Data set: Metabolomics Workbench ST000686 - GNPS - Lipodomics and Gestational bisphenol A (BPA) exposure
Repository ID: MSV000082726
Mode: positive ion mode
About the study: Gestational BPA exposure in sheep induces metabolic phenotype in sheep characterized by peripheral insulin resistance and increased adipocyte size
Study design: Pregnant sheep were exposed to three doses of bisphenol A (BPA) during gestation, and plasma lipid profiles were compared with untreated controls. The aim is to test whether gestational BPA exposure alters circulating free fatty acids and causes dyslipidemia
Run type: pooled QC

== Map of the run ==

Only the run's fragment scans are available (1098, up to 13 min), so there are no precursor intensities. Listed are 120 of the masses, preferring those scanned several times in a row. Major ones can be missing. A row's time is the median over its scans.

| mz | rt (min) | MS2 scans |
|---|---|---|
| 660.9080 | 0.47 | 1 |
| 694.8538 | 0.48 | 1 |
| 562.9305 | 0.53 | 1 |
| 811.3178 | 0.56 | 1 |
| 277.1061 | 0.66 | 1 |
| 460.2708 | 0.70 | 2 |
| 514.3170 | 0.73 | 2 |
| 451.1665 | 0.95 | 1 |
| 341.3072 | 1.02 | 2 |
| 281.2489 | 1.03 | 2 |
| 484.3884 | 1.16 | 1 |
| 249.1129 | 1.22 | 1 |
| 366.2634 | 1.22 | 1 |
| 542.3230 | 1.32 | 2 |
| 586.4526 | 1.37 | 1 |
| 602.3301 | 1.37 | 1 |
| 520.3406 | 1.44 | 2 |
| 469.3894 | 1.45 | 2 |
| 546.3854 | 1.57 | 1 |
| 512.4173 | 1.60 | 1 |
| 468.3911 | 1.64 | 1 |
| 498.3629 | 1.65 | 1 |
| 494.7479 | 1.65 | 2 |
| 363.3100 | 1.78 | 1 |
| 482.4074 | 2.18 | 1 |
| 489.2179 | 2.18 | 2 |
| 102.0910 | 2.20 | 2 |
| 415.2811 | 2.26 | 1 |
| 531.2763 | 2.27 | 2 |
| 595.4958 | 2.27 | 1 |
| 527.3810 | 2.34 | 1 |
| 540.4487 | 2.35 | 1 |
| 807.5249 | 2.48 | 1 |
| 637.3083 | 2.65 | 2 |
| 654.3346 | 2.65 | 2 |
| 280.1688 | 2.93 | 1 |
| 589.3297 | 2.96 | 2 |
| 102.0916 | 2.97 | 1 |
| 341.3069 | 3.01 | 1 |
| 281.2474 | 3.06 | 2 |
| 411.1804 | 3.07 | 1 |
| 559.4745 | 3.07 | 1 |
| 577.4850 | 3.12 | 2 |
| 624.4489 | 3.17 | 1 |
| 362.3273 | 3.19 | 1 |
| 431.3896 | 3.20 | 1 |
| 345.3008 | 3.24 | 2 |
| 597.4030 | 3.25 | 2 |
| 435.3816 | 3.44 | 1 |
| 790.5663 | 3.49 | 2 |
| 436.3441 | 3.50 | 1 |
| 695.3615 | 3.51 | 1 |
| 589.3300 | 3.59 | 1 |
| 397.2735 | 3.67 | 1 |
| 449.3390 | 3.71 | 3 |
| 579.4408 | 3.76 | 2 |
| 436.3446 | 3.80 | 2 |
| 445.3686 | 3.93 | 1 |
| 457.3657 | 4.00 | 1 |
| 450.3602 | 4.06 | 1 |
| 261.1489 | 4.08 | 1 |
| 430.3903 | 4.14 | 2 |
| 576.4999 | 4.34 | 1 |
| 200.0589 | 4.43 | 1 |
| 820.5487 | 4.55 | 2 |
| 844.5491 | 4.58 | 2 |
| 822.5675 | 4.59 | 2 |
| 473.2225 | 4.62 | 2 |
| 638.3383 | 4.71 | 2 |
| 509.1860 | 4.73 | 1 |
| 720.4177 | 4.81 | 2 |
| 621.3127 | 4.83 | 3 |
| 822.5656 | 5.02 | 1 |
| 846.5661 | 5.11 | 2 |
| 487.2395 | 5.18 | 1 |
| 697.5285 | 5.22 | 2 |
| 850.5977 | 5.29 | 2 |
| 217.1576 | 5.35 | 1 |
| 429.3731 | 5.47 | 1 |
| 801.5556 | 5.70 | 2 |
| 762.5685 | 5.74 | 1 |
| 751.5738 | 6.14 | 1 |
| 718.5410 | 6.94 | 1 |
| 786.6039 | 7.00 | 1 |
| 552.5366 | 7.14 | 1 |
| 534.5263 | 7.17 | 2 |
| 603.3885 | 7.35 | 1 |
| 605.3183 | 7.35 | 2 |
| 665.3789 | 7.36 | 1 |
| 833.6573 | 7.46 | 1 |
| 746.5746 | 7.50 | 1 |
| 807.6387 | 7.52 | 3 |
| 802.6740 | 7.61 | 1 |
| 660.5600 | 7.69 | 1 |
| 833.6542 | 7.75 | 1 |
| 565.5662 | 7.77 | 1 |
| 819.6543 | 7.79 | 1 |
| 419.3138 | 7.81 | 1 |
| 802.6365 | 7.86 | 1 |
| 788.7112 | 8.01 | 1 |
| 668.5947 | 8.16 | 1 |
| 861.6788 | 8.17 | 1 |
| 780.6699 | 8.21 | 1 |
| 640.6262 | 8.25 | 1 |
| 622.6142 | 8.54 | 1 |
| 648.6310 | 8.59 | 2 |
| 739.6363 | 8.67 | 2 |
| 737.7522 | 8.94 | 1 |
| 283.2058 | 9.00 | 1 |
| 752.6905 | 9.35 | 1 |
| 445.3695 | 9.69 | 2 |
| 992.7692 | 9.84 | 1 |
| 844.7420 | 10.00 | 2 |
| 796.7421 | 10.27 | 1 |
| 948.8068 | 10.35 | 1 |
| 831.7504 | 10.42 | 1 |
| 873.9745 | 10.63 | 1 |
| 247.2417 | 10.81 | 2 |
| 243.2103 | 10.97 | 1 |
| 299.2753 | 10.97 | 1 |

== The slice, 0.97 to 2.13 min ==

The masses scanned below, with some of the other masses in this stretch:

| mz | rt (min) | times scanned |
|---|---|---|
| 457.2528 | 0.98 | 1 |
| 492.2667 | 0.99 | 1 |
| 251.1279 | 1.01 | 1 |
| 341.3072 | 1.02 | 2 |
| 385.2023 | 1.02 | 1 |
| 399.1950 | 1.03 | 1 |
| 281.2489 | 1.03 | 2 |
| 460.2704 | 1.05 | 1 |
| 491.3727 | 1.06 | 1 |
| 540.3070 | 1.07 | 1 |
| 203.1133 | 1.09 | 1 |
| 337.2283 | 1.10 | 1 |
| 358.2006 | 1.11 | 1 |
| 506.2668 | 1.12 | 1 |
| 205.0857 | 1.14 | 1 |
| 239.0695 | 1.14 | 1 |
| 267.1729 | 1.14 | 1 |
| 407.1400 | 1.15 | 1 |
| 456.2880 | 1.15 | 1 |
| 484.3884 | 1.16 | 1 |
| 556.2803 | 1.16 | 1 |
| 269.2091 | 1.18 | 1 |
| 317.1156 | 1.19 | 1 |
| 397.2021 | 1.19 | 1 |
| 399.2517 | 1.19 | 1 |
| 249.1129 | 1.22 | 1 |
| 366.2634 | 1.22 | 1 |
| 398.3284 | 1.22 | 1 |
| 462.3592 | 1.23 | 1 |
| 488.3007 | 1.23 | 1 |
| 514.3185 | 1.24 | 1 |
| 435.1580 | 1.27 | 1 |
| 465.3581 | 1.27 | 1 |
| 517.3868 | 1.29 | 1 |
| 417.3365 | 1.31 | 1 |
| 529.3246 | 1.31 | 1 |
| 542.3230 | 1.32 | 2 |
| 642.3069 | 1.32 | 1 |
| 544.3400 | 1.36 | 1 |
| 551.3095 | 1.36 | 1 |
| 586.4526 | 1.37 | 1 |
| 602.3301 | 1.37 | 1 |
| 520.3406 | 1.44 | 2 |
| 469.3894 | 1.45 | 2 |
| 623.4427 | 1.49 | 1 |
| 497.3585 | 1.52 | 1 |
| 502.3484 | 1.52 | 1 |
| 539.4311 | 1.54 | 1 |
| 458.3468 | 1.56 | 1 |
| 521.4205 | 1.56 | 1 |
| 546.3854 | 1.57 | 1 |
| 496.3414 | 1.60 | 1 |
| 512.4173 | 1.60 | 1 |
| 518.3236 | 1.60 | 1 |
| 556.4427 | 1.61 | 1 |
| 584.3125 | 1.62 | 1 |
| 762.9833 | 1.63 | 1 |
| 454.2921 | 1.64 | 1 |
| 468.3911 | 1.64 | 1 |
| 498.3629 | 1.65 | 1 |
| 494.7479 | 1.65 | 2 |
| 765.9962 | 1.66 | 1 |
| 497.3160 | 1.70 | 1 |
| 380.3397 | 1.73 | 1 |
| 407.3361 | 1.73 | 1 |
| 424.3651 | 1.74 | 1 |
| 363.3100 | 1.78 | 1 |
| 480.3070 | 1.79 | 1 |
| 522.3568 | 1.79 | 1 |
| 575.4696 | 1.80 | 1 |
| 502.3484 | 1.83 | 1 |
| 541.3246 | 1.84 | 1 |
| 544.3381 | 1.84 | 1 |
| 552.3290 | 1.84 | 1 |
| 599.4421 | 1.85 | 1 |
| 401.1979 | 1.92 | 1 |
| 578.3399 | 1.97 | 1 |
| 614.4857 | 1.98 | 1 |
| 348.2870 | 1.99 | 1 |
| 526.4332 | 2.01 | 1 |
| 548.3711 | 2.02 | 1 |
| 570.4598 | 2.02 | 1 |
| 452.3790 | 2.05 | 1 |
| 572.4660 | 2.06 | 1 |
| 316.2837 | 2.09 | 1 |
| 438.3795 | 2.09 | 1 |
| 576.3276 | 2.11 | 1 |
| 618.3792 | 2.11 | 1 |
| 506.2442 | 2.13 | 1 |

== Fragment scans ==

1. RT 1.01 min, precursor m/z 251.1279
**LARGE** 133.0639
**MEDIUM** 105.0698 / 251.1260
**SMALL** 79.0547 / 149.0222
Ion C14H19O4+, likely [M+H]+ of C14H18O4; structure open.
Annotated peaks:
m/z 105.0698 C8H9+
m/z 133.0639 C9H9O+
m/z 149.0222 C8H5O3+
m/z 251.1260 C14H19O4+ (precursor)

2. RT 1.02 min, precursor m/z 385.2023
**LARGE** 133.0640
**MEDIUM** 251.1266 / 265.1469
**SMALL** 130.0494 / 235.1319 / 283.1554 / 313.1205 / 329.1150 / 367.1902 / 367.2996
Ion C23H29O5+, likely [M+H]+ of C23H28O5; structure open.
Annotated peaks:
m/z 133.0640 C9H9O+
m/z 235.1319 C14H19O3+
m/z 251.1266 C14H19O4+
m/z 283.1554 C15H23O5+
m/z 367.1902 C23H27O4+ (H2O lost)

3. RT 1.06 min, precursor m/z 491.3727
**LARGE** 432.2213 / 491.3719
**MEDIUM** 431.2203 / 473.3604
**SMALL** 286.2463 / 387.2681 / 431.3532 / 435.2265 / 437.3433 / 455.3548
Precursor loses H2O to 473.3604. No formula scored well. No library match.

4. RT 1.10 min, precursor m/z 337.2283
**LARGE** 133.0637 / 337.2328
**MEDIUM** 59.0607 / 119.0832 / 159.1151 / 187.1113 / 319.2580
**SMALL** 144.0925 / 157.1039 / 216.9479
Tentative composition C22H29N2O+.
Annotated peaks:
m/z 59.0607 C2H7N2+
m/z 133.0637 C9H9O+
m/z 187.1113 C13H15O+

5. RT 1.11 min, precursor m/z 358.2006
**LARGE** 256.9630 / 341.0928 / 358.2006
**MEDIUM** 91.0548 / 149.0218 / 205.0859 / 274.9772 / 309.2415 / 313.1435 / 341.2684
Small ions: 91.0548 C7H7+. No formula scored well. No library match.

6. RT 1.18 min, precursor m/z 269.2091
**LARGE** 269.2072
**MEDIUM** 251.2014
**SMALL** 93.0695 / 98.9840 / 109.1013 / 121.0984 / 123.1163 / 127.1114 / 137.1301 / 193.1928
Tentative composition C14H30NaO3+. This ion alone may not settle the call.
Annotated peaks:
m/z 93.0695 C7H9+
m/z 109.1013 C8H13+
m/z 123.1163 C9H15+
m/z 127.1114 C8H15O+
m/z 269.2072 C14H30NaO3+ (precursor)

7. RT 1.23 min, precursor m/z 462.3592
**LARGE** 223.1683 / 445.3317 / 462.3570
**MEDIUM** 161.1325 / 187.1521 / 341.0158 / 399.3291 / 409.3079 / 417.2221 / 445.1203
Tentative composition C28H48NO4+.

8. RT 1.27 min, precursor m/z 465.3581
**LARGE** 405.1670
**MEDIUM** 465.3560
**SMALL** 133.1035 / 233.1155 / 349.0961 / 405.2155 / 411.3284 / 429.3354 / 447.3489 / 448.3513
Tentative composition C28H49O5+. A better scan would help confirm this.

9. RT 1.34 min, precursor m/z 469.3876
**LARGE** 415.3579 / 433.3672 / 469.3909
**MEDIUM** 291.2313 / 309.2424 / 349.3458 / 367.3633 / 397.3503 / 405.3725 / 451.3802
Ion C28H53O5+, likely [M+H]+ of C28H52O5; structure open.
Annotated peaks:
m/z 309.2424 C19H33O3+
m/z 349.3458 C24H45O+
m/z 405.3725 C27H49O2+ (CH2O2 + H2O lost)
m/z 415.3579 C28H47O2+ (3 H2O lost)
m/z 433.3672 C28H49O3+ (2 H2O lost)
m/z 451.3802 C28H51O4+ (H2O lost)
m/z 469.3909 C28H53O5+ (precursor)

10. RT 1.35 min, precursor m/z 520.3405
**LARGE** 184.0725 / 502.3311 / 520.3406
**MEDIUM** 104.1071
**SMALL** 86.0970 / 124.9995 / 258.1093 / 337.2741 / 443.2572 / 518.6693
Fragments are those of a lysophosphatidylcholine. Mass fits LPC 18:2, C26H50NO7P, as [M+H]+.
Annotated peaks:
m/z 86.0970 C5H12N+
m/z 104.1071 C5H14NO+
m/z 124.9995 C2H6O4P+
m/z 184.0725 C5H15NO4P+
m/z 258.1093 C8H21NO6P+
m/z 337.2741 C21H37O3+
m/z 502.3311 C26H49NO6P+ (H2O lost)
m/z 520.3406 C26H51NO7P+ (precursor)

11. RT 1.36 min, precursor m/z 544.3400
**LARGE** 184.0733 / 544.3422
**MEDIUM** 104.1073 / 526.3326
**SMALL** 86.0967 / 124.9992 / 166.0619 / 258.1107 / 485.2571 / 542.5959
Fragments are those of a lysophosphatidylcholine. Mass fits LPC 20:4, C28H50NO7P, as [M+H]+.
Annotated peaks:
m/z 86.0967 C5H12N+
m/z 104.1073 C5H14NO+
m/z 124.9992 C2H6O4P+
m/z 184.0733 C5H15NO4P+
m/z 526.3326 C28H49NO6P+ (H2O lost)
m/z 544.3422 C28H51NO7P+ (precursor)

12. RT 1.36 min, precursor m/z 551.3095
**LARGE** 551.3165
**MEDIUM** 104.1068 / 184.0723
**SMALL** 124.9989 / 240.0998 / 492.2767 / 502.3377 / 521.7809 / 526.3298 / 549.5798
Small ions: 104.1068 C5H14NO+. No formula scored well. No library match.

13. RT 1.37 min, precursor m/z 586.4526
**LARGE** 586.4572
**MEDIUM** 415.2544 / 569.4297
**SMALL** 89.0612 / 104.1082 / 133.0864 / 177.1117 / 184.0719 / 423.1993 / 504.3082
Ion C29H64NO10+, likely [M+NH4]+ of C29H60O10; structure open.
Annotated peaks:
m/z 133.0864 C6H13O3+
m/z 177.1117 C8H17O4+
m/z 415.2544 C18H39O10+
m/z 569.4297 C29H61O10+ (NH3 lost)
m/z 586.4572 C29H64NO10+ (precursor)
Possible structures for C29H60O10 [M+NH4]+ (probability):
24% CCCCCCCCCCCOCCOCCOCCOCCOCCOCCOCCOCCOCCO
5% CCCCCCCCCC(C)OCCOCCOCCOCCOCCOCCOCCOCCOCCO (in silico)
71% none of these

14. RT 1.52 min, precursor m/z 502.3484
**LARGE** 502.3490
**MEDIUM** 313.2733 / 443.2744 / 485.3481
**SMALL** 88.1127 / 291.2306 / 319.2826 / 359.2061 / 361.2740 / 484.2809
Precursor loses C3H9N to 443.2744. Small ions: 88.1127 C5H14N+. No formula scored well. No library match.

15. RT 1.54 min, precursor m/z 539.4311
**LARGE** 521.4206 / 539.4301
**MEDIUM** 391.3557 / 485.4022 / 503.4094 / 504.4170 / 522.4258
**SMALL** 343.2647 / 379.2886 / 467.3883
Ion C32H59O6+, likely [M+H]+ of C32H58O6; structure open.
Annotated peaks:
m/z 391.3557 C26H47O2+
m/z 467.3883 C32H51O2+
m/z 485.4022 C32H53O3+ (3 H2O lost)
m/z 503.4094 C32H55O4+ (2 H2O lost)
m/z 521.4206 C32H57O5+ (H2O lost)
m/z 539.4301 C32H59O6+ (precursor)
Possible structures for C32H58O6 [M+H]+ (probability):
11% 13,20-dioxodotriacontanedioic acid, O=C(O)CCCCCCCCCCCC(=O)CCCCCCC(=O)CCCCCCCCCCCC(=O)O
89% none of these

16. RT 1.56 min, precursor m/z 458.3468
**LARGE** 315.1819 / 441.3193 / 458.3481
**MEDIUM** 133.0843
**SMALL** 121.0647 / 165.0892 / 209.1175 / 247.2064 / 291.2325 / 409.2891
Ion C25H48NO6+, likely [M+NH4]+ of C25H44O6; structure open.
Annotated peaks:
m/z 121.0647 C8H9O+
m/z 209.1175 C12H17O3+
m/z 247.2064 C17H27O+
m/z 315.1819 C16H27O6+
m/z 441.3193 C25H45O6+ (NH3 lost)
m/z 458.3481 C25H48NO6+ (precursor)
Possible structures for C25H44O6 [M+NH4]+ (probability):
50% CCCCCCC(C)(C)c1ccc(OCCOCCOCCOCCOCCO)cc1
6% CCCCCCCCCc1ccc(OCCOCCOCCOCCOCCO)cc1
4% CCC(C)CCC(CC)c1ccc(OCCOCCOCCOCCOCCO)cc1
4% CCCCCC(C)(CC)c1ccc(OCCOCCOCCOCCOCCO)cc1
36% none of these

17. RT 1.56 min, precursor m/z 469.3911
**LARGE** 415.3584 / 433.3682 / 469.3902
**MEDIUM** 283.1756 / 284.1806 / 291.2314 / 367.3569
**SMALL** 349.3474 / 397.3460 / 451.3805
Tentative composition C28H53O5+.
Annotated peaks:
m/z 349.3474 C24H45O+
m/z 367.3569 C24H47O2+
m/z 397.3460 C28H45O+
m/z 415.3584 C28H47O2+ (3 H2O lost)
m/z 433.3682 C28H49O3+ (2 H2O lost)
m/z 451.3805 C28H51O4+ (H2O lost)
m/z 469.3902 C28H53O5+ (precursor)

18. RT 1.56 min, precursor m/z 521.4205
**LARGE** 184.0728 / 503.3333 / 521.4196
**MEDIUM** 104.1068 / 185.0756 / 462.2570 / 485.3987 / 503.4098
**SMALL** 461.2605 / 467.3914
Comes out with scan 15, and the two masses fit one molecule, C32H58O6, as [M+H]+ there and [M+H-H2O]+ here. Without that clue: Precursor loses H2O to 503.4098, 2 H2O to 485.3987. Small ions: 104.1068 C5H14NO+. No formula scored well. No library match.

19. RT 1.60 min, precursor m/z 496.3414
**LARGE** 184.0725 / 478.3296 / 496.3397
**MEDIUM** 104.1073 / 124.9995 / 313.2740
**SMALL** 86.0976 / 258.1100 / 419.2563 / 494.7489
lysophosphatidylcholine; LPC 16:0; C24H50NO7P; [M+H]+.
Annotated peaks:
m/z 86.0976 C5H12N+
m/z 104.1073 C5H14NO+
m/z 124.9995 C2H6O4P+
m/z 184.0725 C5H15NO4P+
m/z 313.2740 C19H37O3+
m/z 419.2563 C21H40O6P+
m/z 478.3296 C24H49NO6P+ (H2O lost)
m/z 496.3397 C24H51NO7P+ (precursor)

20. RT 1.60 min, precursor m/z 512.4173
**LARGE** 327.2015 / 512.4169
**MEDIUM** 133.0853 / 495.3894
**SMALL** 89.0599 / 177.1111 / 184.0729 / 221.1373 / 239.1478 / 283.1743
Ion C26H58NO8+, likely [M+NH4]+ of C26H54O8; structure open.
Annotated peaks:
m/z 89.0599 C4H9O2+
m/z 133.0853 C6H13O3+
m/z 177.1111 C8H17O4+
m/z 327.2015 C14H31O8+
m/z 495.3894 C26H55O8+ (NH3 lost)
m/z 512.4169 C26H58NO8+ (precursor)
Possible structures for C26H54O8 [M+NH4]+ (probability):
18% Dodecylheptaglycol, CCCCCCCCCCCCOCCOCCOCCOCCOCCOCCOCCO
7% CCCCCCCCCCC(C)OCCOCCOCCOCCOCCOCCOCCO (in silico)
6% CCCCCCCC(CCCC)OCCOCCOCCOCCOCCOCCOCCO
69% none of these

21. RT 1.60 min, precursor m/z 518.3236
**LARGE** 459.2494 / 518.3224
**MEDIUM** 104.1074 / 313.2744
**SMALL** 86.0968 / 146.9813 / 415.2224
Appears at about the same time as scan 19, and together they fit one molecule, C24H50NO7P, as [M+H]+ there and [M+Na]+ here. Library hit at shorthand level: LPC 16:0 | C24H50NO7P | [M+Na]+.
Annotated peaks:
m/z 86.0968 C5H12N+
m/z 104.1074 C5H14NO+
m/z 146.9813 C2H5NaO4P+
m/z 313.2744 C19H37O3+
m/z 459.2494 C21H41NaO7P+ (C3H9N lost)
m/z 518.3224 C24H50NNaO7P+ (precursor)

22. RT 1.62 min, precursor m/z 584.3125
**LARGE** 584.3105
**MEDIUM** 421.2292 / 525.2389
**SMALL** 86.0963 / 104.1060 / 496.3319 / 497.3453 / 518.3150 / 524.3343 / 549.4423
Tentatively the lipid LPC 20:3 (C28H52NO7P, [M+K]+). This ion alone may not settle the call.
Annotated peaks:
m/z 86.0963 C5H12N+
m/z 104.1060 C5H14NO+
m/z 496.3319 C26H52KNO3P+ (C2O4 lost)
m/z 525.2389 C25H43KO7P+ (C3H9N lost)
m/z 584.3105 C28H52KNO7P+ (precursor)

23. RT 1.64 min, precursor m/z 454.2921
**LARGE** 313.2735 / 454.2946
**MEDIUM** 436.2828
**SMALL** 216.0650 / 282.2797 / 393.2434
LPE 16:0, C21H44NO7P, [M+H]+; lysophosphatidylethanolamine by its class-specific fragments.
Annotated peaks:
m/z 282.2797 C18H36NO+
m/z 313.2735 C19H37O3+
m/z 436.2828 C21H43NO6P+ (H2O lost)
m/z 454.2946 C21H45NO7P+ (precursor)

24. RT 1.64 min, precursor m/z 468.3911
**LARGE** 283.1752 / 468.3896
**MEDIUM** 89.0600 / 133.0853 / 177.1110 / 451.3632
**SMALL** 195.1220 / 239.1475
Ion C24H54NO7+, likely [M+NH4]+ of C24H50O7; structure open.
Annotated peaks:
m/z 283.1752 C12H27O7+
m/z 451.3632 C24H51O7+ (NH3 lost)
m/z 468.3896 C24H54NO7+ (precursor)
Possible structures for C24H50O7 [M+NH4]+ (probability):
45% Hexaethylene glycol monododecyl ether, CCCCCCCCCCCCOCCOCCOCCOCCOCCOCCO
4% CCCCCCCCCCC(C)OCCOCCOCCOCCOCCOCCO (in silico)
3% CCCCCCCC(CCCC)OCCOCCOCCOCCOCCOCCO
48% none of these

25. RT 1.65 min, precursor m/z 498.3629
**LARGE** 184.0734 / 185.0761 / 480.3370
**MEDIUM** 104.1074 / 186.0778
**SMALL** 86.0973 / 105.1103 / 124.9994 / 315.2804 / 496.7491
Small ions: 104.1074 C5H14NO+, 86.0973 C5H12N+. No formula scored well. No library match.

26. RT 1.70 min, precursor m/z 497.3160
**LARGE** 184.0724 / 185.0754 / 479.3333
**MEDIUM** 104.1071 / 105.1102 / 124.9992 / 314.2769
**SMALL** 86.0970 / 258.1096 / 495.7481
Small ions: 104.1071 C5H14NO+, 86.0970 C5H12N+. No formula scored well. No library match.

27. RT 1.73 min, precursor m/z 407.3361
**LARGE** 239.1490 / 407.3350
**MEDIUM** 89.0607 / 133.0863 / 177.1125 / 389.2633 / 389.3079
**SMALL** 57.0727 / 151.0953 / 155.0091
Tentative: Laureth-5 (C22H46O6, [M+H]+), C(COCCO)OCCOCCOCCOCCCCCCCCCCCC, or a close isomer. The spectrum does not place double bonds or branches.
Annotated peaks:
m/z 151.0953 C6H15O4+
m/z 239.1490 C10H23O6+
m/z 407.3350 C22H47O6+ (precursor)

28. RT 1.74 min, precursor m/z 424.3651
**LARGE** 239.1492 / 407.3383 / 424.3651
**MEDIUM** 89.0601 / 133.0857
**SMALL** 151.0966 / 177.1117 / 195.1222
Elutes with scan 27, and the two masses fit one molecule, C22H46O6, as [M+H]+ there and [M+NH4]+ here. [M+NH4]+ of C22H46O6; probably Laureth-5, CCCCCCCCCCCCOCCOCCOCCOCCOCCO or a near isomer.
Annotated peaks:
m/z 239.1492 C10H23O6+
m/z 407.3383 C22H47O6+ (NH3 lost)
m/z 424.3651 C22H50NO6+ (precursor)

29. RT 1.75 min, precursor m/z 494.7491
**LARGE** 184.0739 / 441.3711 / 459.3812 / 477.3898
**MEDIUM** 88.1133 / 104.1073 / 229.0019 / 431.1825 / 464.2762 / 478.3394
Small ions: 104.1073 C5H14NO+, 88.1133 C5H14N+. No formula scored well. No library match.

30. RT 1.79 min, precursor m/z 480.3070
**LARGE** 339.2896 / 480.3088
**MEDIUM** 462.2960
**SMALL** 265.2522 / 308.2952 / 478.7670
C23H46NO7P, seen as [M+H]+: LPE 18:1.
Annotated peaks:
m/z 265.2522 C18H33O+
m/z 308.2952 C20H38NO+
m/z 339.2896 C21H39O3+
m/z 480.3088 C23H47NO7P+ (precursor)

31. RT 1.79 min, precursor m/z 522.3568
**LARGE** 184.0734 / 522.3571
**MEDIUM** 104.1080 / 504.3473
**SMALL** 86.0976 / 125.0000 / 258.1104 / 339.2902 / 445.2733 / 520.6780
lysophosphatidylcholine; LPC 18:1; C26H52NO7P; [M+H]+. The chain is known only by its carbons and double bonds.
Annotated peaks:
m/z 86.0976 C5H12N+
m/z 104.1080 C5H14NO+
m/z 125.0000 C2H6O4P+
m/z 184.0734 C5H15NO4P+
m/z 339.2902 C21H39O3+
m/z 504.3473 C26H51NO6P+ (H2O lost)
m/z 522.3571 C26H53NO7P+ (precursor)

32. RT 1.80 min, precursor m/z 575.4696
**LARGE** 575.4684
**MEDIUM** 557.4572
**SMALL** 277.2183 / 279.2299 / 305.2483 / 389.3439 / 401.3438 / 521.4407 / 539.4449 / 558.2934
Tentative composition C36H63O5+.
Annotated peaks:
m/z 277.2183 C18H29O2+
m/z 279.2299 C18H31O2+
m/z 305.2483 C20H33O2+
m/z 389.3439 C26H45O2+
m/z 401.3438 C27H45O2+
m/z 539.4449 C36H59O3+ (2 H2O lost)
m/z 557.4572 C36H61O4+ (H2O lost)
m/z 575.4684 C36H63O5+ (precursor)

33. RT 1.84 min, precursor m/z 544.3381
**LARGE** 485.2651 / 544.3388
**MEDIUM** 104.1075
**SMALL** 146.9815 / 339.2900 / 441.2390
Elutes with scan 31, and together they fit one molecule, C26H52NO7P, as [M+H]+ there and [M+Na]+ here. [M+Na]+ of LPC 18:1, C26H52NO7P. This ion alone may not settle the call.
Annotated peaks:
m/z 104.1075 C5H14NO+
m/z 146.9815 C2H5NaO4P+
m/z 339.2900 C21H39O3+
m/z 485.2651 C23H43NaO7P+ (C3H9N lost)
m/z 544.3388 C26H52NNaO7P+ (precursor)

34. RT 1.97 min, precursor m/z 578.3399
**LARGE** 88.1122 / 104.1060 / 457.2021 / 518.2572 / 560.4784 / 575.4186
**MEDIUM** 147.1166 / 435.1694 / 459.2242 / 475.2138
Small ions: 147.1166 C11H15+, 104.1060 C5H14NO+, 88.1122 C5H14N+. No formula scored well. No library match.

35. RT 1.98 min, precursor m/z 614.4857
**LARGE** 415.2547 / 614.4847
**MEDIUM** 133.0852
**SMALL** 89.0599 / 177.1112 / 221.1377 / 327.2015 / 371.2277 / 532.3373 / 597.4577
Ion C31H68NO10+, likely [M+NH4]+ of C31H64O10; structure open.
Annotated peaks:
m/z 89.0599 C4H9O2+
m/z 133.0852 C6H13O3+
m/z 177.1112 C8H17O4+
m/z 221.1377 C10H21O5+
m/z 371.2277 C16H35O9+
m/z 415.2547 C18H39O10+
m/z 597.4577 C31H65O10+ (NH3 lost)
m/z 614.4847 C31H68NO10+ (precursor)
Possible structures for C31H64O10 [M+NH4]+ (probability):
5% CCCCCCCCCCCCCOCCOCCOCCOCCOCCOCCOCCOCCOCCO
5% CCCCCCCC(CCCCC)OCCOCCOCCOCCOCCOCCOCCOCCOCCO
3% CCCCCCCCCCCC(C)OCCOCCOCCOCCOCCOCCOCCOCCOCCO (in silico)
87% none of these

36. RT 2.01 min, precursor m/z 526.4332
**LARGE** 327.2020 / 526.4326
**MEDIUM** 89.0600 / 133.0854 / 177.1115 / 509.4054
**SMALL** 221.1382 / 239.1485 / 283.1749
Ion C27H60NO8+, likely [M+NH4]+ of C27H56O8; structure open.
Annotated peaks:
m/z 283.1749 C12H27O7+
m/z 327.2020 C14H31O8+
m/z 509.4054 C27H57O8+ (NH3 lost)
m/z 526.4326 C27H60NO8+ (precursor)

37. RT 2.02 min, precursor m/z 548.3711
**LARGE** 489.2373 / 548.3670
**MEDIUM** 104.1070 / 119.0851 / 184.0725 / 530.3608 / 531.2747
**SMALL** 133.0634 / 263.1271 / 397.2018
Fragments are those of a lysophosphatidylcholine. Mass fits LPC 20:2, C28H54NO7P, as [M+H]+.
Annotated peaks:
m/z 104.1070 C5H14NO+
m/z 119.0851 C9H11+
m/z 133.0634 C9H9O+
m/z 184.0725 C5H15NO4P+
m/z 263.1271 C15H19O4+
m/z 530.3608 C28H53NO6P+ (H2O lost)
m/z 548.3670 C28H55NO7P+ (precursor)

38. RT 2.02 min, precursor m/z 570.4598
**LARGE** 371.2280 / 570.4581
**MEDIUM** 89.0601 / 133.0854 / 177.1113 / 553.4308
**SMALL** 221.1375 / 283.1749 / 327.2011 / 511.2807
Ion C29H64NO9+, likely [M+NH4]+ of C29H60O9; structure open.
Annotated peaks:
m/z 89.0601 C4H9O2+
m/z 133.0854 C6H13O3+
m/z 177.1113 C8H17O4+
m/z 221.1375 C10H21O5+
m/z 283.1749 C12H27O7+
m/z 327.2011 C14H31O8+
m/z 371.2280 C16H35O9+
m/z 553.4308 C29H61O9+ (NH3 lost)
m/z 570.4581 C29H64NO9+ (precursor)
Possible structures for C29H60O9 [M+NH4]+ (probability):
23% CCCCCCCCCCCC(C)OCCOCCOCCOCCOCCOCCOCCOCCO
6% CCCCCCCCCCCCCOCCOCCOCCOCCOCCOCCOCCOCCO
3% CCCCCCC(CCCCCC)OCCOCCOCCOCCOCCOCCOCCOCCO (in silico)
68% none of these

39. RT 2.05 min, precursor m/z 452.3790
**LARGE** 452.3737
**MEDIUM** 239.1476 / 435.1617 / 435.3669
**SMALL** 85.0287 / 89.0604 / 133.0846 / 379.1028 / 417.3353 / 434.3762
Small ions: 89.0604 C4H9O2+, 85.0287 C4H5O2+. No formula scored well. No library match.

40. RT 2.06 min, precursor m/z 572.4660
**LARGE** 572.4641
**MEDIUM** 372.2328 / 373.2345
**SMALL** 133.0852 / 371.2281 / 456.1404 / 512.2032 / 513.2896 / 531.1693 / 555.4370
Tentative composition C29H64NO9+. What was isolated is the M+2 isotope of that ion.

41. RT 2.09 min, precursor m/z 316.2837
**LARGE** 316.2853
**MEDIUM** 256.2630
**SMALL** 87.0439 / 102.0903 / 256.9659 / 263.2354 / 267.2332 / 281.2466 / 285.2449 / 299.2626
Composition C18H38NO3+; not identified further.
Annotated peaks:
m/z 87.0439 C4H7O2+
m/z 102.0903 C5H12NO+
m/z 256.2630 C16H34NO+ (C2H4O2 lost)
m/z 263.2354 C18H31O+ (2 H2O + NH3 lost)
m/z 267.2332 C17H31O2+
m/z 281.2466 C18H33O2+ (H2O + NH3 lost)
m/z 316.2853 C18H38NO3+ (precursor)
Possible structures for C18H37NO3 [M+H]+ (probability):
26% 2-[dodecyl(2-hydroxyethyl)amino]ethyl acetate, CCCCCCCCCCCCN(CCO)CCOC(C)=O
74% none of these

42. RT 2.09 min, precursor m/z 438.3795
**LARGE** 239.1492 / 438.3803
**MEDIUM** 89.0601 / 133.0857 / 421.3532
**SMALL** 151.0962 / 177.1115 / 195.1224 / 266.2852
Ion C23H52NO6+, likely [M+NH4]+ of C23H48O6; structure open.
Annotated peaks:
m/z 239.1492 C10H23O6+
m/z 421.3532 C23H49O6+ (NH3 lost)
m/z 438.3803 C23H52NO6+ (precursor)
Possible structures for C23H48O6 [M+NH4]+ (probability):
20% 2-[2-[2-[2-(2-tridecoxyethoxy)ethoxy]ethoxy]ethoxy]ethanol, CCCCCCCCCCCCCOCCOCCOCCOCCOCCO
8% CCCCCCCCCCCC(C)OCCOCCOCCOCCOCCO (in silico)
3% CC(C)CC(C)CCCC(C)CCOCCOCCOCCOCCOCCO
69% none of these

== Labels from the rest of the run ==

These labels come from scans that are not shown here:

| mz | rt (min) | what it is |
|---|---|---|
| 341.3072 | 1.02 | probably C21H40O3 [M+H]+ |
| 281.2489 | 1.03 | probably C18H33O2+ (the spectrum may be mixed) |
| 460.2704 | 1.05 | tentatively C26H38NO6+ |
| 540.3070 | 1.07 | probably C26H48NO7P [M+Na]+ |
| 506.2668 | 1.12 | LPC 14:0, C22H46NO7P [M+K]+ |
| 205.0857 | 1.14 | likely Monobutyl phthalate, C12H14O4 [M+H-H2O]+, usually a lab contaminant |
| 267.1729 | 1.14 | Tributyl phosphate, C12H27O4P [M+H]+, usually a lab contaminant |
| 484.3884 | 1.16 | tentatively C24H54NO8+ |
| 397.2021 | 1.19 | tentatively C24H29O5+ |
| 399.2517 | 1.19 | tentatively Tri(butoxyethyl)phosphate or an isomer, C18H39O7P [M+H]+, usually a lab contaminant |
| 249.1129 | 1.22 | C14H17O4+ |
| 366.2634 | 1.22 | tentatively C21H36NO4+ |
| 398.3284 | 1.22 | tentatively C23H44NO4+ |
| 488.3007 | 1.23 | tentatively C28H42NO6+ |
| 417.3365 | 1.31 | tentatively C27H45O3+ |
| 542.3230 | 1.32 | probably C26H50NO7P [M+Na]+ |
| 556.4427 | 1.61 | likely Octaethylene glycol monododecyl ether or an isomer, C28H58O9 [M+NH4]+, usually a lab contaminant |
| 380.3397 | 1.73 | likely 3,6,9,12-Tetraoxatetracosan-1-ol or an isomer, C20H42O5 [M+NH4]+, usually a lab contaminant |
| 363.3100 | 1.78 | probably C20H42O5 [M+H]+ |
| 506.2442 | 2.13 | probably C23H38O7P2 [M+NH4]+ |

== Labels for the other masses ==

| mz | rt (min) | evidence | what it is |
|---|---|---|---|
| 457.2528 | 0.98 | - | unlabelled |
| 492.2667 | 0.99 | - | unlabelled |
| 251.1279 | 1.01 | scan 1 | probably C14H18O4 [M+H]+ |
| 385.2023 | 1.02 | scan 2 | probably C23H28O5 [M+H]+ |
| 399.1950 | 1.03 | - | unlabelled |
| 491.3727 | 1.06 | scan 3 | unlabelled |
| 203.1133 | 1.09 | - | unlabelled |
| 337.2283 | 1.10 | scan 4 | tentatively C22H29N2O+ |
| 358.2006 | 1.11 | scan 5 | unlabelled |
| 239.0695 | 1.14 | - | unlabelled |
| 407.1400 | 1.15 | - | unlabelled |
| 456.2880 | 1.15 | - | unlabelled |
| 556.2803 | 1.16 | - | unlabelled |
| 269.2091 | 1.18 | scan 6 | tentatively C14H30NaO3+ |
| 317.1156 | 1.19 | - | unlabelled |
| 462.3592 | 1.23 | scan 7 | tentatively C28H48NO4+ |
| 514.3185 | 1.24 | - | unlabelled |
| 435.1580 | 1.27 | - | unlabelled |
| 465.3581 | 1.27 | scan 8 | tentatively C28H49O5+ |
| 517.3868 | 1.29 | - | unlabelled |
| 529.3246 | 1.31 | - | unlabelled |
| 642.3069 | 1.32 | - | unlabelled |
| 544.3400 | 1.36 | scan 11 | LPC 20:4, C28H50NO7P [M+H]+ |
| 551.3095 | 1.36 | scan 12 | unlabelled |
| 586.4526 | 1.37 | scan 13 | probably C29H60O10 [M+NH4]+ |
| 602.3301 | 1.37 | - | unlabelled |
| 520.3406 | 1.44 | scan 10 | LPC 18:2, C26H50NO7P [M+H]+ |
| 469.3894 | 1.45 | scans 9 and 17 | probably C28H52O5 [M+H]+ |
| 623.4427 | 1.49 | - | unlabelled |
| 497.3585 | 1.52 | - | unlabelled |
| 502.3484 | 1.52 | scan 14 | unlabelled |
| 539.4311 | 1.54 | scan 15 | probably C32H58O6 [M+H]+ |
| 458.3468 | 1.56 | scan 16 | probably C25H44O6 [M+NH4]+ |
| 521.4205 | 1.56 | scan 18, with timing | probably [M+H-H2O]+ of the molecule that gives 539.4311 (C32H58O6) |
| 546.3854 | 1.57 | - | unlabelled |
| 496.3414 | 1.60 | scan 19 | LPC 16:0, C24H50NO7P [M+H]+ |
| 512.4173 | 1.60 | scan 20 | probably C26H54O8 [M+NH4]+, in a PEG-type series, so probably a contaminant |
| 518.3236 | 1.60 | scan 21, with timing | probably [M+Na]+ of the molecule that gives 496.3414 (LPC 16:0) |
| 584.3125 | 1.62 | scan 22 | tentatively LPC 20:3, C28H52NO7P [M+K]+ |
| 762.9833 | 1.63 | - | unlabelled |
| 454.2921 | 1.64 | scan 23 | LPE 16:0, C21H44NO7P [M+H]+ |
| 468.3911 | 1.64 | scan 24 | probably C24H50O7 [M+NH4]+, in a PEG-type series, so probably a contaminant |
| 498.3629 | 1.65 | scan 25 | unlabelled |
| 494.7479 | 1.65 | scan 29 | unlabelled |
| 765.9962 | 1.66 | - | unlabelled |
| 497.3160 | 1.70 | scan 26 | unlabelled |
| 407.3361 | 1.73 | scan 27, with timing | probably [M+H]+ of the molecule that gives 424.3651 (likely Laureth-5 or an isomer), usually a lab contaminant |
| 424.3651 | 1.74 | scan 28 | likely Laureth-5 or an isomer, C22H46O6 [M+NH4]+, usually a lab contaminant |
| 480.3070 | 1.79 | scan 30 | putatively LPE 18:1, C23H46NO7P [M+H]+ |
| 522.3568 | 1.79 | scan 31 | LPC 18:1, C26H52NO7P [M+H]+ |
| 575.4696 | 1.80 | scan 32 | tentatively C36H63O5+ |
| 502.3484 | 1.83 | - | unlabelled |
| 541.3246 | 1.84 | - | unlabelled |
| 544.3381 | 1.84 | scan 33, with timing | probably [M+Na]+ of the molecule that gives 522.3568 (LPC 18:1) |
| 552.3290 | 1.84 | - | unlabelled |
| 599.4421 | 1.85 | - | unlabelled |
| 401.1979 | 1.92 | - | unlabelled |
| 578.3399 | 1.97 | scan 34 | unlabelled |
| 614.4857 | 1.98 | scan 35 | probably C31H64O10 [M+NH4]+, in a PEG-type series, so probably a contaminant |
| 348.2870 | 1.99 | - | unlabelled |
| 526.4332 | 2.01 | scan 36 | probably C27H56O8 [M+NH4]+, in a PEG-type series, so probably a contaminant |
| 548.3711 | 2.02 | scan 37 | LPC 20:2, C28H54NO7P [M+H]+ |
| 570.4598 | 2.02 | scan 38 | probably C29H60O9 [M+NH4]+, in a PEG-type series, so probably a contaminant |
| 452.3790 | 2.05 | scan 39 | unlabelled |
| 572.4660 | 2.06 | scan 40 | perhaps an isotope peak of C29H64NO9+ |
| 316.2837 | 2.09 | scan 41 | C18H38NO3+ |
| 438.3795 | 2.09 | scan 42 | probably C23H48O6 [M+NH4]+, in a PEG-type series, so probably a contaminant |
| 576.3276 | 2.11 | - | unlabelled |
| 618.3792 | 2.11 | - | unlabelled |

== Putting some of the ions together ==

- At 1.54 min, 2 masses probably come from one molecule, C32H58O6: 539.4311 [M+H]+ and 521.4205 [M+H-H2O]+.
- At 1.60 min, 2 masses probably come from one molecule, LPC 16:0 (C24H50NO7P): 496.3414 [M+H]+ and 518.3236 [M+Na]+.
- At 1.74 min, 2 masses probably come from one molecule, likely Laureth-5 or an isomer (C22H46O6), usually a lab contaminant: 424.3651 [M+NH4]+ and 407.3361 [M+H]+.
- At 1.79 min, 2 masses probably come from one molecule, LPC 18:1 (C26H52NO7P): 522.3568 [M+H]+ and 544.3381 [M+Na]+.